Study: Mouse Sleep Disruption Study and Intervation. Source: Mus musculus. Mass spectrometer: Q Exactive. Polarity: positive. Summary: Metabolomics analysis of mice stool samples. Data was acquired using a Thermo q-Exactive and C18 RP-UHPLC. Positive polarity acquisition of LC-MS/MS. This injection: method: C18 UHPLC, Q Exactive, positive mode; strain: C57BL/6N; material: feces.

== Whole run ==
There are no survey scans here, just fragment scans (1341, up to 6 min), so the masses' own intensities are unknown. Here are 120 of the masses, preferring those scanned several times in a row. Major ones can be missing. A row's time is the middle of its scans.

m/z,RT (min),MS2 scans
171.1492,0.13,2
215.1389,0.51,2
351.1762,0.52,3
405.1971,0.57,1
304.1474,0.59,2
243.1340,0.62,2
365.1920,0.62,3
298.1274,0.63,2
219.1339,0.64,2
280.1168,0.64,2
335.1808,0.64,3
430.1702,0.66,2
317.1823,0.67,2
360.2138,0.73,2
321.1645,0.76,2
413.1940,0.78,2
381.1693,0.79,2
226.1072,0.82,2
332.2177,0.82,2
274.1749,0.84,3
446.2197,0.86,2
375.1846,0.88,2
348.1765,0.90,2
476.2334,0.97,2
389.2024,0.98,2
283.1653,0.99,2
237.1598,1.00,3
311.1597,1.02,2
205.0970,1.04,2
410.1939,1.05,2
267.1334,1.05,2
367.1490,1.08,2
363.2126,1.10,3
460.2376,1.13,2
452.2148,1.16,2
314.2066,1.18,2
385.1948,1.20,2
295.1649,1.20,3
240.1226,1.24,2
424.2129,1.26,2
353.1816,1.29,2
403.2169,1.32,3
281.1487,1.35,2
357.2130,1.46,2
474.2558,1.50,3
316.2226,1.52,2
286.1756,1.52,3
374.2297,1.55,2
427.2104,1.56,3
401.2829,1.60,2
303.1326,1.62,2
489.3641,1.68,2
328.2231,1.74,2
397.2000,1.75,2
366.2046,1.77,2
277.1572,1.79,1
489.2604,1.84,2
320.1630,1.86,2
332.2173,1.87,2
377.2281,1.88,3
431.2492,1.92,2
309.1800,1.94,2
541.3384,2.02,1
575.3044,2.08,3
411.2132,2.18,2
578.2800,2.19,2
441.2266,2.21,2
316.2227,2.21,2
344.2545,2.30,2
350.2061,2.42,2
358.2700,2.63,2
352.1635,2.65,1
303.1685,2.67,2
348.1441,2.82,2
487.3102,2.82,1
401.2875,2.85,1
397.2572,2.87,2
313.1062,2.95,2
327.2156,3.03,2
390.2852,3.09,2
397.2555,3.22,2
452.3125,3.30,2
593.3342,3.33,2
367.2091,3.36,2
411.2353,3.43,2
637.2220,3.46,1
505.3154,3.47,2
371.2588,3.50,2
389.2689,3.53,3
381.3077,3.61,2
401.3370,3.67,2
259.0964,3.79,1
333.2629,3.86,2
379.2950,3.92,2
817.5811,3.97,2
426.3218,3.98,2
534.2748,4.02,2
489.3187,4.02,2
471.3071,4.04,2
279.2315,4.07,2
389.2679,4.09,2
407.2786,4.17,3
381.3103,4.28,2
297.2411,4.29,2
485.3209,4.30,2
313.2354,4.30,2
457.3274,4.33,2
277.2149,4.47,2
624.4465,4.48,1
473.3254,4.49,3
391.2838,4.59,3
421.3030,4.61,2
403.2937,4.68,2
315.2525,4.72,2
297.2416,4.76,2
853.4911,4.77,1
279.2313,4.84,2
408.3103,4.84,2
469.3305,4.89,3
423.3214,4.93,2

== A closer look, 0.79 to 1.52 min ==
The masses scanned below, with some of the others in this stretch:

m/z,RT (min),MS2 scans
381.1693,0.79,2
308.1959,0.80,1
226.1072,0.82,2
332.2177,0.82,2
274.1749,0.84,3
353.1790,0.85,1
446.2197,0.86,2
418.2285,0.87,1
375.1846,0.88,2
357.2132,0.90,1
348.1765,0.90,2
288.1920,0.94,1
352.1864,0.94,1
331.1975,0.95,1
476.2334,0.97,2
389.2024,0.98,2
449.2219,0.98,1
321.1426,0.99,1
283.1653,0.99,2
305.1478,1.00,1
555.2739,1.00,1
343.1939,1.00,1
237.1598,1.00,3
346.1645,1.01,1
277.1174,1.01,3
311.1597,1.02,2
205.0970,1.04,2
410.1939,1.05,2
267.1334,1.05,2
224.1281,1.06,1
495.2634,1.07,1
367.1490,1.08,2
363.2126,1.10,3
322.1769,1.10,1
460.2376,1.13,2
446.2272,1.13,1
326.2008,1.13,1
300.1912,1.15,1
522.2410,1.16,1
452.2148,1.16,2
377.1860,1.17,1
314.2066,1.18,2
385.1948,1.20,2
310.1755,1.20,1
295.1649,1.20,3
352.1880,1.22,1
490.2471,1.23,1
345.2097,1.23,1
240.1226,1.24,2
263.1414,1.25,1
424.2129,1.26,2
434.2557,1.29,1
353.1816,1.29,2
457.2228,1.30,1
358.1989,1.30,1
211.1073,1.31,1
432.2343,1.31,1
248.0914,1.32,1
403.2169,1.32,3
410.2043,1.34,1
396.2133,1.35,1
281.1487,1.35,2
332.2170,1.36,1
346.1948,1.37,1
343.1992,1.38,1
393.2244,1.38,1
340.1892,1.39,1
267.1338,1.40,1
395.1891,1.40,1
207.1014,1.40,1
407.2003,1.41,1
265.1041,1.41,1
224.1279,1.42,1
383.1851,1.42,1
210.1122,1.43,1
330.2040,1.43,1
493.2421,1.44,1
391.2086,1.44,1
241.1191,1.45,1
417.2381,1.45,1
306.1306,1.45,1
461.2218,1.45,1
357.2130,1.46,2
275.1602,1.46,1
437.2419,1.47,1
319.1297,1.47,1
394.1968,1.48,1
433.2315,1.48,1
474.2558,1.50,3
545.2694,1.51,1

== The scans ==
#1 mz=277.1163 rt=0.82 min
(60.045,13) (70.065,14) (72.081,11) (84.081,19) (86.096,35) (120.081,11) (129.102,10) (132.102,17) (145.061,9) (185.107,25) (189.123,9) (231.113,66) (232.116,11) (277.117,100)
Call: Ion formula probably C14H17N2O4+.
Peak assignments: 60.045: C2H6NO+; 70.065: C4H8N+; 72.081: C4H10N+; 84.081: C5H10N+ loss of C9H7NO4; 86.096: C5H12N+ loss of C9H5NO4; 145.061: C5H9N2O3+ loss of C9H8O; 185.107: C12H13N2+ loss of C2H4O4; 231.113: C13H15N2O2+ loss of CH2O2; 277.117: C14H17N2O4+ precursor

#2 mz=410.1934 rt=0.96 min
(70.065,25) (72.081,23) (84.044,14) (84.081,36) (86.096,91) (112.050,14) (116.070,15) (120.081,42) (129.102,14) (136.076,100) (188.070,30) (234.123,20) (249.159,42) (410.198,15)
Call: Likely formula C19H27N3O7 ([M+H]+, ion C19H28N3O7+).
Ranked candidates for C19H27N3O7 [M+H]+: Leu-Tyr-Asp, CC(C)CC(N)C(=O)NC(Cc1ccc(O)cc1)C(=O)NC(CC(=O)O)C(=O)O, p=0.25; Ile-Tyr-Asp, CCC(C)C(N)C(=O)NC(Cc1ccc(O)cc1)C(=O)NC(CC(=O)O)C(=O)O, p=0.06; none of these, p=0.69
Peak assignments: 70.065: C4H8N+; 72.081: C4H10N+; 84.044: C4H6NO+; 84.081: C5H10N+; 86.096: C5H12N+; 112.050: C4H6N3O+; 116.070: C5H10NO2+; 136.076: C8H10NO+; 188.070: C11H10NO2+; 234.123: C12H16N3O2+ loss of C7H12O5; 249.159: C14H21N2O2+ loss of C5H7NO5

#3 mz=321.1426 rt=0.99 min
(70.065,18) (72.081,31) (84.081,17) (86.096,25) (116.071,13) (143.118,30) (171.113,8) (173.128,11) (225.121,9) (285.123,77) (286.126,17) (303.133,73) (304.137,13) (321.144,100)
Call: Ion formula probably C16H21N2O5+.
Peak assignments: 70.065: C4H8N+; 72.081: C4H10N+; 84.081: C5H10N+; 86.096: C5H12N+; 116.071: C5H10NO2+; 143.118: C7H15N2O+ loss of C9H6O4; 171.113: C8H15N2O2+ loss of C8H6O3; 173.128: C8H17N2O2+ loss of C8H4O3; 285.123: C16H17N2O3+ loss of 2 H2O; 303.133: C16H19N2O4+ loss of H2O; 321.144: C16H21N2O5+ precursor

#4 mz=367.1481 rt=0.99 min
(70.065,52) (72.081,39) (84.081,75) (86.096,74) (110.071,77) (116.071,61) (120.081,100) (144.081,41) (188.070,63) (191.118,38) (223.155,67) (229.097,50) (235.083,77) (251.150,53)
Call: Likely formula C17H22N2O7 ([M+H]+, ion C17H23N2O7+).
Peak assignments: 70.065: C4H8N+; 72.081: C4H10N+; 84.081: C5H10N+; 86.096: C5H12N+; 116.071: C5H10NO2+; 144.081: C10H10N+; 188.070: C11H10NO2+ loss of C6H13NO5; 191.118: C11H15N2O+ loss of C6H8O6; 229.097: C13H13N2O2+ loss of C4H10O5; 235.083: C12H13NO4+•

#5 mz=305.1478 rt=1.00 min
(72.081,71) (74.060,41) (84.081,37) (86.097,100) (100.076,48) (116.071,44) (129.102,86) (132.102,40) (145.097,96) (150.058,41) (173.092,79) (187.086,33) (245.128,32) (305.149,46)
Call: Ion formula probably C16H21N2O4+. A better scan would help confirm this.
Peak assignments: 72.081: C4H10N+; 74.060: C3H8NO+; 84.081: C5H10N+; 86.097: C5H12N+; 100.076: C5H10NO+; 116.071: C5H10NO2+ loss of C11H11NO2; 132.102: C6H14NO2+ loss of C10H7NO2; 145.097: C6H13N2O2+ loss of C10H8O2; 173.092: C7H13N2O3+ loss of C9H8O; 187.086: C11H11N2O+ loss of C5H10O3; 245.128: C14H17N2O2+ loss of C2H4O2; 305.149: C16H21N2O4+ precursor

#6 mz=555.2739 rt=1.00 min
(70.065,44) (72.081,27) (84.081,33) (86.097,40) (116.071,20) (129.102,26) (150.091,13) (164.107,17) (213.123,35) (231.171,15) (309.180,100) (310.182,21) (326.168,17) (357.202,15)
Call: Mass differences fit C12H20O10 to 231.171. Small ions: 116.071 C5H10NO2+, 86.097 C5H12N+, 84.081 C5H10N+, 72.081 C4H10N+, 70.065 C4H8N+. Commonly read as 86.097 (leucine or isoleucine immonium), 84.081 (lysine or pipecolate immonium), 70.065 (proline immonium), though other structures fit.

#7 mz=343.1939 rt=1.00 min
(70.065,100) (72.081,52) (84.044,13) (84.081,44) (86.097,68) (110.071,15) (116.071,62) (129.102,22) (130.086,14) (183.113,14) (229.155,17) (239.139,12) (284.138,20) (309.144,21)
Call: Small ions: 116.071 C5H10NO2+, 86.097 C5H12N+, 84.081 C5H10N+, 84.044 C4H6NO+, 72.081 C4H10N+, 70.065 C4H8N+. Commonly read as 86.097 (leucine or isoleucine immonium), 84.081 (lysine or pipecolate immonium), 70.065 (proline immonium), though other structures fit.

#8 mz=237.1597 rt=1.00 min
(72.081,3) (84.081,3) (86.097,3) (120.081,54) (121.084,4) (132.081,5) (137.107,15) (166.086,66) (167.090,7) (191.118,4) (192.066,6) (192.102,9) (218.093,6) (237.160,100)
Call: Ion formula probably C13H21N2O2+.
Peak assignments: 72.081: C4H10N+ loss of C9H11NO2; 84.081: C5H10N+ loss of C8H11NO2; 86.097: C5H12N+ loss of C8H9NO2; 132.081: C9H10N+ loss of C4H11NO2; 137.107: C8H13N2+ loss of C5H8O2; 166.086: C9H12NO2+ loss of C4H9N; 191.118: C11H15N2O+ loss of C2H6O; 192.102: C11H14NO2+ loss of C2H7N; 237.160: C13H21N2O2+ precursor

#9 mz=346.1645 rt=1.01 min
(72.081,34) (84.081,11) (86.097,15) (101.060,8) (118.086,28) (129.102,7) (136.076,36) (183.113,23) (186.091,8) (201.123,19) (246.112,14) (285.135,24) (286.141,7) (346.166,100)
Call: Small ions: 118.086 C5H12NO2+, 101.060 C5H9O2+, 86.097 C5H12N+, 84.081 C5H10N+, 72.081 C4H10N+. Commonly read as 86.097 (leucine or isoleucine immonium), 84.081 (lysine or pipecolate immonium), though other structures fit.

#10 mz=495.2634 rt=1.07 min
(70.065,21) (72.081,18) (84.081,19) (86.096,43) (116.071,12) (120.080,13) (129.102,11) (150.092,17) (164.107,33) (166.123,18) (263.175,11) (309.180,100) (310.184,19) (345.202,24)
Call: Small ions: 166.123 C10H16NO+, 150.092 C9H12NO+, 116.071 C5H10NO2+, 86.096 C5H12N+, 84.081 C5H10N+, 72.081 C4H10N+, 70.065 C4H8N+. Commonly read as 86.096 (leucine or isoleucine immonium), 84.081 (lysine or pipecolate immonium), 70.065 (proline immonium), though other structures fit.

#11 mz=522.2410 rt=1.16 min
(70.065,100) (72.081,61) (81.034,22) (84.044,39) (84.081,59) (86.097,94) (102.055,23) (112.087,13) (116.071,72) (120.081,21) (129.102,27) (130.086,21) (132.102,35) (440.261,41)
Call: Small ions: 116.071 C5H10NO2+, 102.055 C4H8NO2+, 86.097 C5H12N+, 84.081 C5H10N+, 84.044 C4H6NO+, 81.034 C5H5O+, 72.081 C4H10N+, 70.065 C4H8N+. Commonly read as 86.097 (leucine or isoleucine immonium), 84.081 (lysine or pipecolate immonium), 84.044 (glutamate or glutamine fragment), though other structures fit.

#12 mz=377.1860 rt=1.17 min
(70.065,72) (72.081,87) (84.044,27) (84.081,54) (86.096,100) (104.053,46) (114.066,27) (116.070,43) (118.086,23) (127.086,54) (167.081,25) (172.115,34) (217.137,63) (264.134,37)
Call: Likely formula C15H28N4O5S ([M+H]+, ion C15H29N4O5S+).
Peak assignments: 70.065: C4H8N+; 72.081: C4H10N+; 84.044: C4H6NO+; 84.081: C5H10N+; 86.096: C5H12N+; 104.053: C4H10NS+; 114.066: C4H8N3O+; 116.070: C5H10NO2+; 118.086: C5H12NO2+; 127.086: C6H11N2O+; 167.081: C8H11N2O2+; 172.115: C9H18NS+; 217.137: C10H21N2OS+ loss of C5H8N2O4; 264.134: C13H18N3O3+

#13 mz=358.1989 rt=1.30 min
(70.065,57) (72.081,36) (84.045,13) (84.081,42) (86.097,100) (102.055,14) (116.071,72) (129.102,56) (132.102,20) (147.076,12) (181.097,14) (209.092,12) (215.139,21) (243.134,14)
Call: Small ions: 147.076 C5H11N2O3+, 116.071 C5H10NO2+, 102.055 C4H8NO2+, 86.097 C5H12N+, 84.081 C5H10N+, 84.045 C4H6NO+, 72.081 C4H10N+, 70.065 C4H8N+. Commonly read as 86.097 (leucine or isoleucine immonium), 84.081 (lysine or pipecolate immonium), 70.065 (proline immonium), though other structures fit.

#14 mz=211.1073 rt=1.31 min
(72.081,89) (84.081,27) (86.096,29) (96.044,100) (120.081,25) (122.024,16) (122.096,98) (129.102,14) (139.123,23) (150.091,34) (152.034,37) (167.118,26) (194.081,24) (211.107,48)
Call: Likely formula C10H14N2O3 ([M+H]+, ion C10H15N2O3+).
Ranked candidates for C10H14N2O3 [M+H]+: NCCCCn1c(C=O)ccc1C(=O)O (in silico), p=0.12; none of these, p=0.88
Peak assignments: 72.081: C4H10N+ loss of C6H5NO3; 84.081: C5H10N+ loss of C5H5NO3; 86.096: C5H12N+ loss of C5H3NO3; 96.044: C5H6NO+ loss of C5H9NO2; 122.024: C6H4NO2+ loss of C4H11NO; 122.096: C8H12N+ loss of C2H3NO3; 139.123: C8H15N2+ loss of C2O3; 150.091: C9H12NO+ loss of CH3NO2; 152.034: C7H6NO3+ loss of C3H9N; 167.118: C9H15N2O+ loss of CO2; 194.081: C10H12NO3+ loss of NH3; 211.107: C10H15N2O3+ precursor

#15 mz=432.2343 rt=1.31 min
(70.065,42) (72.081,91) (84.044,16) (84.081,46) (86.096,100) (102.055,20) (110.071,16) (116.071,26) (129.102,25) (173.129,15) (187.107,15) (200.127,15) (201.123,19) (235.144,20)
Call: Ion formula C19H34N3O8+; adduct and structure open.
Peak assignments: 70.065: C4H8N+; 72.081: C4H10N+; 84.044: C4H6NO+; 84.081: C5H10N+; 86.096: C5H12N+; 102.055: C4H8NO2+; 110.071: C5H8N3+; 116.071: C5H10NO2+; 173.129: C8H17N2O2+; 187.107: C8H15N2O3+; 200.127: C10H18NO3+; 201.123: C9H17N2O3+; 235.144: C13H19N2O2+ loss of C6H15NO6

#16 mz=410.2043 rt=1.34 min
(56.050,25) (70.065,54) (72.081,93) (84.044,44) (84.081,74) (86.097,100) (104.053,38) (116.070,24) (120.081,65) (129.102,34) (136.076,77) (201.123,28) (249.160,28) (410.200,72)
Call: Small ions: 136.076 C8H10NO+, 116.070 C5H10NO2+, 86.097 C5H12N+, 84.081 C5H10N+, 84.044 C4H6NO+, 72.081 C4H10N+, 70.065 C4H8N+, 56.050 C3H6N+. Commonly read as 136.076 (tyrosine immonium), 86.097 (leucine or isoleucine immonium), 84.081 (lysine or pipecolate immonium), though other structures fit.

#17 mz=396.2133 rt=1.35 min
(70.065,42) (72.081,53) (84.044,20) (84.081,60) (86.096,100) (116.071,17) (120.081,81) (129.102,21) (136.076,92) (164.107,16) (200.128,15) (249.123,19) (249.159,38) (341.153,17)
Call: Tentatively Leu-Tyr-Thr, CC(C)CC(N)C(=O)NC(Cc1ccc(O)cc1)C(=O)NC(C(=O)O)C(C)O or a related isomer (C19H29N3O6, [M+H]+).
Peak assignments: 70.065: C4H8N+; 72.081: C4H10N+; 84.044: C4H6NO+; 84.081: C5H10N+; 86.096: C5H12N+; 116.071: C5H10NO2+; 136.076: C8H10NO+; 164.107: C10H14NO+; 200.128: C10H18NO3+ loss of C9H12N2O3; 249.123: C13H17N2O3+ loss of C6H13NO3; 249.159: C14H21N2O2+ loss of C5H9NO4

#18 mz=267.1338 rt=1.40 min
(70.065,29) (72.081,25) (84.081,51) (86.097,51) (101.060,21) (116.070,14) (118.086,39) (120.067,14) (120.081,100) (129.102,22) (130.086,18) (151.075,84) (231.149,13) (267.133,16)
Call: Ion formula probably C13H19N2O4+. Possibly formed in the source.
Peak assignments: 70.065: C4H8N+ loss of C9H11NO4; 72.081: C4H10N+ loss of C9H9NO4; 84.081: C5H10N+ loss of C8H9NO4; 86.097: C5H12N+ loss of C8H7NO4; 101.060: C5H9O2+ loss of C8H10N2O2; 116.070: C5H10NO2+ loss of C8H9NO2; 118.086: C5H12NO2+ loss of C8H7NO2; 151.075: C9H11O2+ loss of C4H8N2O2; 267.133: C13H19N2O4+ precursor

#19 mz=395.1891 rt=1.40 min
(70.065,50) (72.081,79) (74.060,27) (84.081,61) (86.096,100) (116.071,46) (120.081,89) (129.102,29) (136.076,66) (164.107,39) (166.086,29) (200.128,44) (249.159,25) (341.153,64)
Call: Tentatively Gln-Thr-Phe, CC(O)C(NC(=O)C(N)CCC(N)=O)C(=O)NC(Cc1ccccc1)C(=O)O or a related isomer (C18H26N4O6, [M+H]+). A better scan would help confirm this.
Peak assignments: 70.065: C4H8N+; 72.081: C4H10N+; 74.060: C3H8NO+; 84.081: C5H10N+; 86.096: C5H12N+; 116.071: C5H10NO2+; 136.076: C8H10NO+; 164.107: C10H14NO+; 166.086: C9H12NO2+; 200.128: C10H18NO3+ loss of C8H9N3O3; 249.159: C14H21N2O2+ loss of C4H6N2O4

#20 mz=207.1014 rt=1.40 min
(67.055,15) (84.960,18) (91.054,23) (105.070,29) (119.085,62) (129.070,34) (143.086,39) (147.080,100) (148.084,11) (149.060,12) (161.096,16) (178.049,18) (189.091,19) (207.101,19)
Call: Mass differences fit H2O to 189.091, CH2O2 to 161.096, C2H4O2 to 147.080, CH2O2 + H2O to 143.086. Small ions: 143.086 C11H11+, 129.070 C10H9+, 119.085 C9H11+, 105.070 C8H9+, 91.054 C7H7+, 67.055 C5H7+. Commonly read as 91.054 (benzyl or tropylium), though other structures fit.

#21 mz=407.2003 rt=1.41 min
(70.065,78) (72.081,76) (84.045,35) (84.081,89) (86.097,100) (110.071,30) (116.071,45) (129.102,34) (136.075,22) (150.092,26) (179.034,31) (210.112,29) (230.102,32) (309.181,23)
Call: Small ions: 150.092 C9H12NO+, 116.071 C5H10NO2+, 86.097 C5H12N+, 84.081 C5H10N+, 84.045 C4H6NO+, 72.081 C4H10N+, 70.065 C4H8N+. Commonly read as 86.097 (leucine or isoleucine immonium), 84.081 (lysine or pipecolate immonium), 84.045 (glutamate or glutamine fragment), though other structures fit.

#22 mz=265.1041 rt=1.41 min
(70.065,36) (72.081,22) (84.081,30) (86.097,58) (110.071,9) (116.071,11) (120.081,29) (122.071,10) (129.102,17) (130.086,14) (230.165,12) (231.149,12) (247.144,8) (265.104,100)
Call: Small ions: 116.071 C5H10NO2+, 72.081 C4H10N+, 70.065 C4H8N+. Commonly read as 70.065 (proline immonium), though other structures fit.

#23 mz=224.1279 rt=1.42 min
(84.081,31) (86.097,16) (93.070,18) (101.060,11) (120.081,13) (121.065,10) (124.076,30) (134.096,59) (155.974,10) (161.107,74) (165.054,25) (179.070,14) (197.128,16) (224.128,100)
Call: Ion formula probably C12H18NO3+.
Peak assignments: 84.081: C5H10N+ loss of C7H8O3; 86.097: C5H12N+ loss of C7H6O3; 93.070: C7H9+ loss of C5H9NO3; 101.060: C5H9O2+ loss of C7H9NO; 121.065: C8H9O+ loss of C4H9NO2; 124.076: C7H10NO+ loss of C5H8O2; 134.096: C9H12N+ loss of C3H6O3; 165.054: C9H9O3+ loss of C3H9N; 179.070: C10H11O3+ loss of C2H7N; 224.128: C12H18NO3+ precursor

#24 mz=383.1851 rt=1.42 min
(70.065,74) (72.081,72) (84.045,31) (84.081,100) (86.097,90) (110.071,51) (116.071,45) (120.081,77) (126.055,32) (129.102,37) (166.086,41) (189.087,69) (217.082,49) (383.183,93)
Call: Small ions: 116.071 C5H10NO2+, 86.097 C5H12N+, 84.081 C5H10N+, 84.045 C4H6NO+, 72.081 C4H10N+, 70.065 C4H8N+. Commonly read as 86.097 (leucine or isoleucine immonium), 84.081 (lysine or pipecolate immonium), 84.045 (glutamate or glutamine fragment), though other structures fit.

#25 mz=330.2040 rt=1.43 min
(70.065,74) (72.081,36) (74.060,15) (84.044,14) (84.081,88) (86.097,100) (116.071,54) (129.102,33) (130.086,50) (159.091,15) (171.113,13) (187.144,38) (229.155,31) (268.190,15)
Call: Likely formula C15H27N3O5 ([M+H]+, ion C15H28N3O5+).
Peak assignments: 70.065: C4H8N+; 72.081: C4H10N+; 74.060: C3H8NO+; 84.044: C4H6NO+; 84.081: C5H10N+; 86.097: C5H12N+; 116.071: C5H10NO2+; 159.091: C10H11N2+; 171.113: C8H15N2O2+ loss of C7H13NO3; 187.144: C9H19N2O2+ loss of C6H9NO3; 229.155: C11H21N2O3+ loss of C4H7NO2

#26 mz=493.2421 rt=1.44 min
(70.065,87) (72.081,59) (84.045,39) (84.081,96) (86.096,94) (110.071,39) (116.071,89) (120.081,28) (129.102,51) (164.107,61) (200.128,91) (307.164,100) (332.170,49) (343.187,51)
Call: Small ions: 116.071 C5H10NO2+, 86.096 C5H12N+, 84.081 C5H10N+, 84.045 C4H6NO+, 72.081 C4H10N+, 70.065 C4H8N+. Commonly read as 86.096 (leucine or isoleucine immonium), 84.081 (lysine or pipecolate immonium), 84.045 (glutamate or glutamine fragment), though other structures fit.

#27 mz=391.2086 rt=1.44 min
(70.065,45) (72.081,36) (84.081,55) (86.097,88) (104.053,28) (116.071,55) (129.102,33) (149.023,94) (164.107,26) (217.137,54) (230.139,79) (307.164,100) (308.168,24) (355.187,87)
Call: Likely formula C17H30N2O8 ([M+H]+, ion C17H31N2O8+). A better scan would help confirm this.
Ranked candidates for C17H30N2O8 [M+H]+: CC(C)CC(NCC(=O)C(O)C(O)C(O)CO)C(=O)N1CCCC1C(=O)O (in silico), p=0.12; none of these, p=0.88
Peak assignments: 70.065: C4H8N+; 72.081: C4H10N+; 84.081: C5H10N+; 86.097: C5H12N+; 116.071: C5H10NO2+; 149.023: C8H5O3+; 164.107: C10H14NO+; 230.139: C11H20NO4+ loss of C6H11NO4; 307.164: C16H23N2O4+; 355.187: C17H27N2O6+ loss of 2 H2O

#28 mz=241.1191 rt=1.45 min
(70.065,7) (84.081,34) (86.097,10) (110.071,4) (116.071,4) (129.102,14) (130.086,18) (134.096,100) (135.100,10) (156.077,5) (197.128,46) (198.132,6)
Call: Likely formula C11H16N2O4 ([M+H]+, ion C11H17N2O4+). Class: Carboxylic acids and derivatives.
Ranked candidates for C11H16N2O4 [M+H]+: NC(CCCCn1cccc1C(=O)O)C(=O)O (in silico), p=0.12; none of these, p=0.88
Peak assignments: 70.065: C4H8N+ loss of C7H9NO4; 84.081: C5H10N+ loss of C6H7NO4; 86.097: C5H12N+ loss of C6H5NO4; 116.071: C5H10NO2+ loss of C6H7NO2; 134.096: C9H12N+ loss of C2H5NO4; 197.128: C10H17N2O2+ loss of CO2

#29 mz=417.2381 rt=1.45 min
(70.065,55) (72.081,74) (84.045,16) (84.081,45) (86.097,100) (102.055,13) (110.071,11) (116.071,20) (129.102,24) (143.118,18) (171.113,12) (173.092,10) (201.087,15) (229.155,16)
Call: Ranked ion formulas (unconfirmed): C23H33N2O5+, score 0.36. Small ions: 143.118 C7H15N2O+, 116.071 C5H10NO2+, 102.055 C4H8NO2+, 86.097 C5H12N+, 84.081 C5H10N+, 84.045 C4H6NO+, 72.081 C4H10N+, 70.065 C4H8N+. Commonly read as 86.097 (leucine or isoleucine immonium), 84.081 (lysine or pipecolate immonium), 84.045 (glutamate or glutamine fragment), though other structures fit.

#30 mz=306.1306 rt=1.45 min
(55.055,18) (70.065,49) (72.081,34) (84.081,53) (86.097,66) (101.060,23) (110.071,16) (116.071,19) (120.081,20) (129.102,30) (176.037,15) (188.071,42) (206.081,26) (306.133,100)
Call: Ion formula probably C14H21NNaO5+. This ion alone may not settle the call.
Peak assignments: 55.055: C4H7+; 70.065: C4H8N+; 72.081: C4H10N+; 84.081: C5H10N+; 86.097: C5H12N+; 101.060: C5H9O2+; 116.071: C5H10NO2+ loss of C9H11NaO3; 188.071: C11H10NO2+; 206.081: C11H12NO3+; 306.133: C14H21NNaO5+ precursor

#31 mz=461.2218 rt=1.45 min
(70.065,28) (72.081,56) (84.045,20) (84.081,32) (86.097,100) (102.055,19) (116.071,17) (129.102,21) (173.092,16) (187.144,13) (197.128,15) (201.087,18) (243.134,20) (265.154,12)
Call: Likely formula C19H32N4O9 ([M+H]+, ion C19H33N4O9+). Class: Polypeptides. A better scan would help confirm this.
Peak assignments: 70.065: C4H8N+; 72.081: C4H10N+; 84.045: C4H6NO+; 84.081: C5H10N+; 86.097: C5H12N+; 102.055: C4H8NO2+; 116.071: C5H10NO2+; 173.092: C7H13N2O3+; 187.144: C9H19N2O2+; 197.128: C10H17N2O2+; 201.087: C8H13N2O4+; 243.134: C11H19N2O4+; 265.154: C14H21N2O3+ loss of C5H12N2O6

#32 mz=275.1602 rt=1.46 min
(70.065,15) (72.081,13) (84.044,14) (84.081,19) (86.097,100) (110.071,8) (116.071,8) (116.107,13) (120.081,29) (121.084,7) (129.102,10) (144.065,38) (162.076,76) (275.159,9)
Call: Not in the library, but it fragments like Leu-Glu (CC(C)CC(N)C(=O)NC(CCC(=O)O)C(=O)O) offset by +14.0157 = +CH2. Likely C12H22N2O5, observed as [M+H]+. Treat the relationship as a lead only.
Peak assignments: 70.065: C4H8N+; 72.081: C4H10N+; 84.044: C4H6NO+ loss of C8H17NO4; 84.081: C5H10N+ loss of C7H13NO5; 86.097: C5H12N+ loss of C7H11NO5; 116.071: C5H10NO2+ loss of C7H13NO3; 144.065: C6H10NO3+ loss of C6H13NO2; 162.076: C6H12NO4+ loss of C6H11NO; 275.159: C12H23N2O5+ precursor

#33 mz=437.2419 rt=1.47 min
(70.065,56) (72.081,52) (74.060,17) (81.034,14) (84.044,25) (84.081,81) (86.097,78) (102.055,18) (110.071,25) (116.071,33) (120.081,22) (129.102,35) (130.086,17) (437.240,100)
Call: Ranked ion formulas (unconfirmed): C26H33N2O4+, score 0.25. Small ions: 116.071 C5H10NO2+, 102.055 C4H8NO2+, 86.097 C5H12N+, 84.081 C5H10N+, 84.044 C4H6NO+, 74.060 C3H8NO+, 72.081 C4H10N+, 70.065 C4H8N+. Commonly read as 86.097 (leucine or isoleucine immonium), 84.081 (lysine or pipecolate immonium), 84.044 (glutamate or glutamine fragment), though other structures fit.

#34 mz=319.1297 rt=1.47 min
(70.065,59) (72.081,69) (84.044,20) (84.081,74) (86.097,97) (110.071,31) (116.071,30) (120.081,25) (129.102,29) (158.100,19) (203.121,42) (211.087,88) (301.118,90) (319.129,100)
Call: Likely formula C16H18N2O5 ([M+H]+, ion C16H19N2O5+). A better scan would help confirm this.
Ranked candidates for C16H18N2O5 [M+H]+: 1-(9H-pyrido[3,4-b]indol-1-yl)pentane-1,2,3,4,5-pentol, OCC(O)C(O)C(O)C(O)c1nccc2c1[nH]c1ccccc12 (in silico), p=0.08; OCc1cc2c([nH]c3ccccc32)c(C(O)C(O)C(O)CO)n1, p=0.04; 1-(1H-perimidin-2-yl)pentane-1,2,3,4,5-pentol, OCC(O)C(O)C(O)C(O)C1=Nc2cccc3cccc(c23)N1, p=0.03; none of these, p=0.85
Peak assignments: 70.065: C4H8N+; 72.081: C4H10N+; 84.044: C4H6NO+; 84.081: C5H10N+; 86.097: C5H12N+; 116.071: C5H10NO2+; 211.087: C13H11N2O+ loss of C3H8O4; 301.118: C16H17N2O4+ loss of H2O; 319.129: C16H19N2O5+ precursor

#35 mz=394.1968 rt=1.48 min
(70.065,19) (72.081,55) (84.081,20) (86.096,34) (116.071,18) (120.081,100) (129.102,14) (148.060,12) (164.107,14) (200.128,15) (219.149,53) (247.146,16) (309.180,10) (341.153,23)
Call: Tentatively Val-Phe-Glu, CC(C)C(N)C(=O)NC(Cc1ccccc1)C(=O)NC(CCC(=O)O)C(=O)O or a related isomer (C19H27N3O6, [M+H]+).
Peak assignments: 70.065: C4H8N+; 72.081: C4H10N+; 84.081: C5H10N+; 86.096: C5H12N+; 116.071: C5H10NO2+; 148.060: C5H10NO4+; 164.107: C10H14NO+; 200.128: C10H18NO3+ loss of C9H10N2O3; 219.149: C13H19N2O+ loss of C6H9NO5; 309.180: C16H25N2O4+ loss of C3H3NO2

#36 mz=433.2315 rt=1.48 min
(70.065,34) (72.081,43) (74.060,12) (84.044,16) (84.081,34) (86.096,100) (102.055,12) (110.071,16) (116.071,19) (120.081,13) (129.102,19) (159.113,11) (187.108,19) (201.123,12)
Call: Likely formula C18H32N4O8 ([M+H]+, ion C18H33N4O8+).
Peak assignments: 70.065: C4H8N+; 72.081: C4H10N+; 74.060: C3H8NO+; 84.044: C4H6NO+; 84.081: C5H10N+; 86.096: C5H12N+; 102.055: C4H8NO2+; 110.071: C5H8N3+; 116.071: C5H10NO2+; 159.113: C7H15N2O2+; 187.108: C8H15N2O3+; 201.123: C9H17N2O3+

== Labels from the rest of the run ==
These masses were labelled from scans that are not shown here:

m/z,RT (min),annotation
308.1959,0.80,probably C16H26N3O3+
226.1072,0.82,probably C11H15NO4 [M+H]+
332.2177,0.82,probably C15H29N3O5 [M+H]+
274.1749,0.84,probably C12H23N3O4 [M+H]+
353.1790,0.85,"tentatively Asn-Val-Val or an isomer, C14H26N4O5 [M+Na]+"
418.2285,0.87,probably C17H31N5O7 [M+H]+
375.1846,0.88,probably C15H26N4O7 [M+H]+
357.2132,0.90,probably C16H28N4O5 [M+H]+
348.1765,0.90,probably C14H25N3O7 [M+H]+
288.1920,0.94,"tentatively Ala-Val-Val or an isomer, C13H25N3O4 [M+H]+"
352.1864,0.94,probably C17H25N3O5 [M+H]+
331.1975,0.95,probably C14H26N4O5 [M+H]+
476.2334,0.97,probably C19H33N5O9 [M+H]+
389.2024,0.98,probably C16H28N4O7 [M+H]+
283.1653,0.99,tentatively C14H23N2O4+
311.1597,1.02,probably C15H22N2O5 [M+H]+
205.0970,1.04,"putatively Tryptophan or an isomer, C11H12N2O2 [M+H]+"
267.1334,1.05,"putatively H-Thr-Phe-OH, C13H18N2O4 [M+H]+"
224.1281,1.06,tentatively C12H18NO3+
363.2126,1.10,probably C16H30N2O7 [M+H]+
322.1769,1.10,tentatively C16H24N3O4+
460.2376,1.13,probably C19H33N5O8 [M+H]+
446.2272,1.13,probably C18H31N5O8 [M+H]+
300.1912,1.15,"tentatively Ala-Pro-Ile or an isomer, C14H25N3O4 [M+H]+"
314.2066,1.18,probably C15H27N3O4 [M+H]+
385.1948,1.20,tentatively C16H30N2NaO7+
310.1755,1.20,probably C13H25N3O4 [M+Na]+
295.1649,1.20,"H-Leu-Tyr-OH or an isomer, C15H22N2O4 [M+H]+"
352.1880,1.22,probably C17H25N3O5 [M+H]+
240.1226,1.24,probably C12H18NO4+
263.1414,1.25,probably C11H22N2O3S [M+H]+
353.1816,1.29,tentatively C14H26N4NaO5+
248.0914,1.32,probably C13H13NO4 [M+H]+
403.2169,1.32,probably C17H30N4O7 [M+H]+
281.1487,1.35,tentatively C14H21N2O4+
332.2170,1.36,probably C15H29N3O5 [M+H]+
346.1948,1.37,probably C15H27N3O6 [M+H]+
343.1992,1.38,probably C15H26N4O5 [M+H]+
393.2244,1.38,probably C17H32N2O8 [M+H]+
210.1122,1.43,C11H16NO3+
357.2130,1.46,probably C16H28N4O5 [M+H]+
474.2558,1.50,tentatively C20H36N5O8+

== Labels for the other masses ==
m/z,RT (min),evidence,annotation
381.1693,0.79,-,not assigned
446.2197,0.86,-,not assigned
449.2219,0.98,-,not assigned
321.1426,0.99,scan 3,tentatively C16H21N2O5+
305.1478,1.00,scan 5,tentatively C16H21N2O4+
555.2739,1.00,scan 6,not assigned
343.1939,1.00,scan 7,not assigned
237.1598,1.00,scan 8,tentatively C13H21N2O2+
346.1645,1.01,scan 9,not assigned
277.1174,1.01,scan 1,tentatively C14H17N2O4+
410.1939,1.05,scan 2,probably C19H27N3O7 [M+H]+
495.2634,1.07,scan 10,not assigned
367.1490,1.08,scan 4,probably C17H22N2O7 [M+H]+
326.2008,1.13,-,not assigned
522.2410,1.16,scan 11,not assigned
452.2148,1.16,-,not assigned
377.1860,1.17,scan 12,probably C15H28N4O5S [M+H]+
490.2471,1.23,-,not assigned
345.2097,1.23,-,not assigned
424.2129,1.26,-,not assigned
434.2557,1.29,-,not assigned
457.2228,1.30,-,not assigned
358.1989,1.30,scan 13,not assigned
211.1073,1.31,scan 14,probably C10H14N2O3 [M+H]+
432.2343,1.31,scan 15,C19H34N3O8+
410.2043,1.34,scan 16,not assigned
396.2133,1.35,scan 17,"tentatively Leu-Tyr-Thr or an isomer, C19H29N3O6 [M+H]+"
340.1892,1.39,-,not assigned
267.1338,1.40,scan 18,tentatively C13H19N2O4+
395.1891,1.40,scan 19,"tentatively Gln-Thr-Phe or an isomer, C18H26N4O6 [M+H]+"
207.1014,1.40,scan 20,not assigned
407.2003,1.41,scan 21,not assigned
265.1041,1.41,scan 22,not assigned
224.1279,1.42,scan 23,tentatively C12H18NO3+
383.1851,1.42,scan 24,not assigned
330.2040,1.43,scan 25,probably C15H27N3O5 [M+H]+
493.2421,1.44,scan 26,not assigned
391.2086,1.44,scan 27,probably C17H30N2O8 [M+H]+
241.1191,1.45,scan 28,probably C11H16N2O4 [M+H]+
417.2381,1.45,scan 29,not assigned
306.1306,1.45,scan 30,tentatively C14H21NNaO5+
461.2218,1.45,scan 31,probably C19H32N4O9 [M+H]+
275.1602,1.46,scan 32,probably C12H22N2O5 [M+H]+
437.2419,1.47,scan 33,not assigned
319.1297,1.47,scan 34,probably C16H18N2O5 [M+H]+
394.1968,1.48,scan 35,"tentatively Val-Phe-Glu or an isomer, C19H27N3O6 [M+H]+"
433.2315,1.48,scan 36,probably C18H32N4O8 [M+H]+
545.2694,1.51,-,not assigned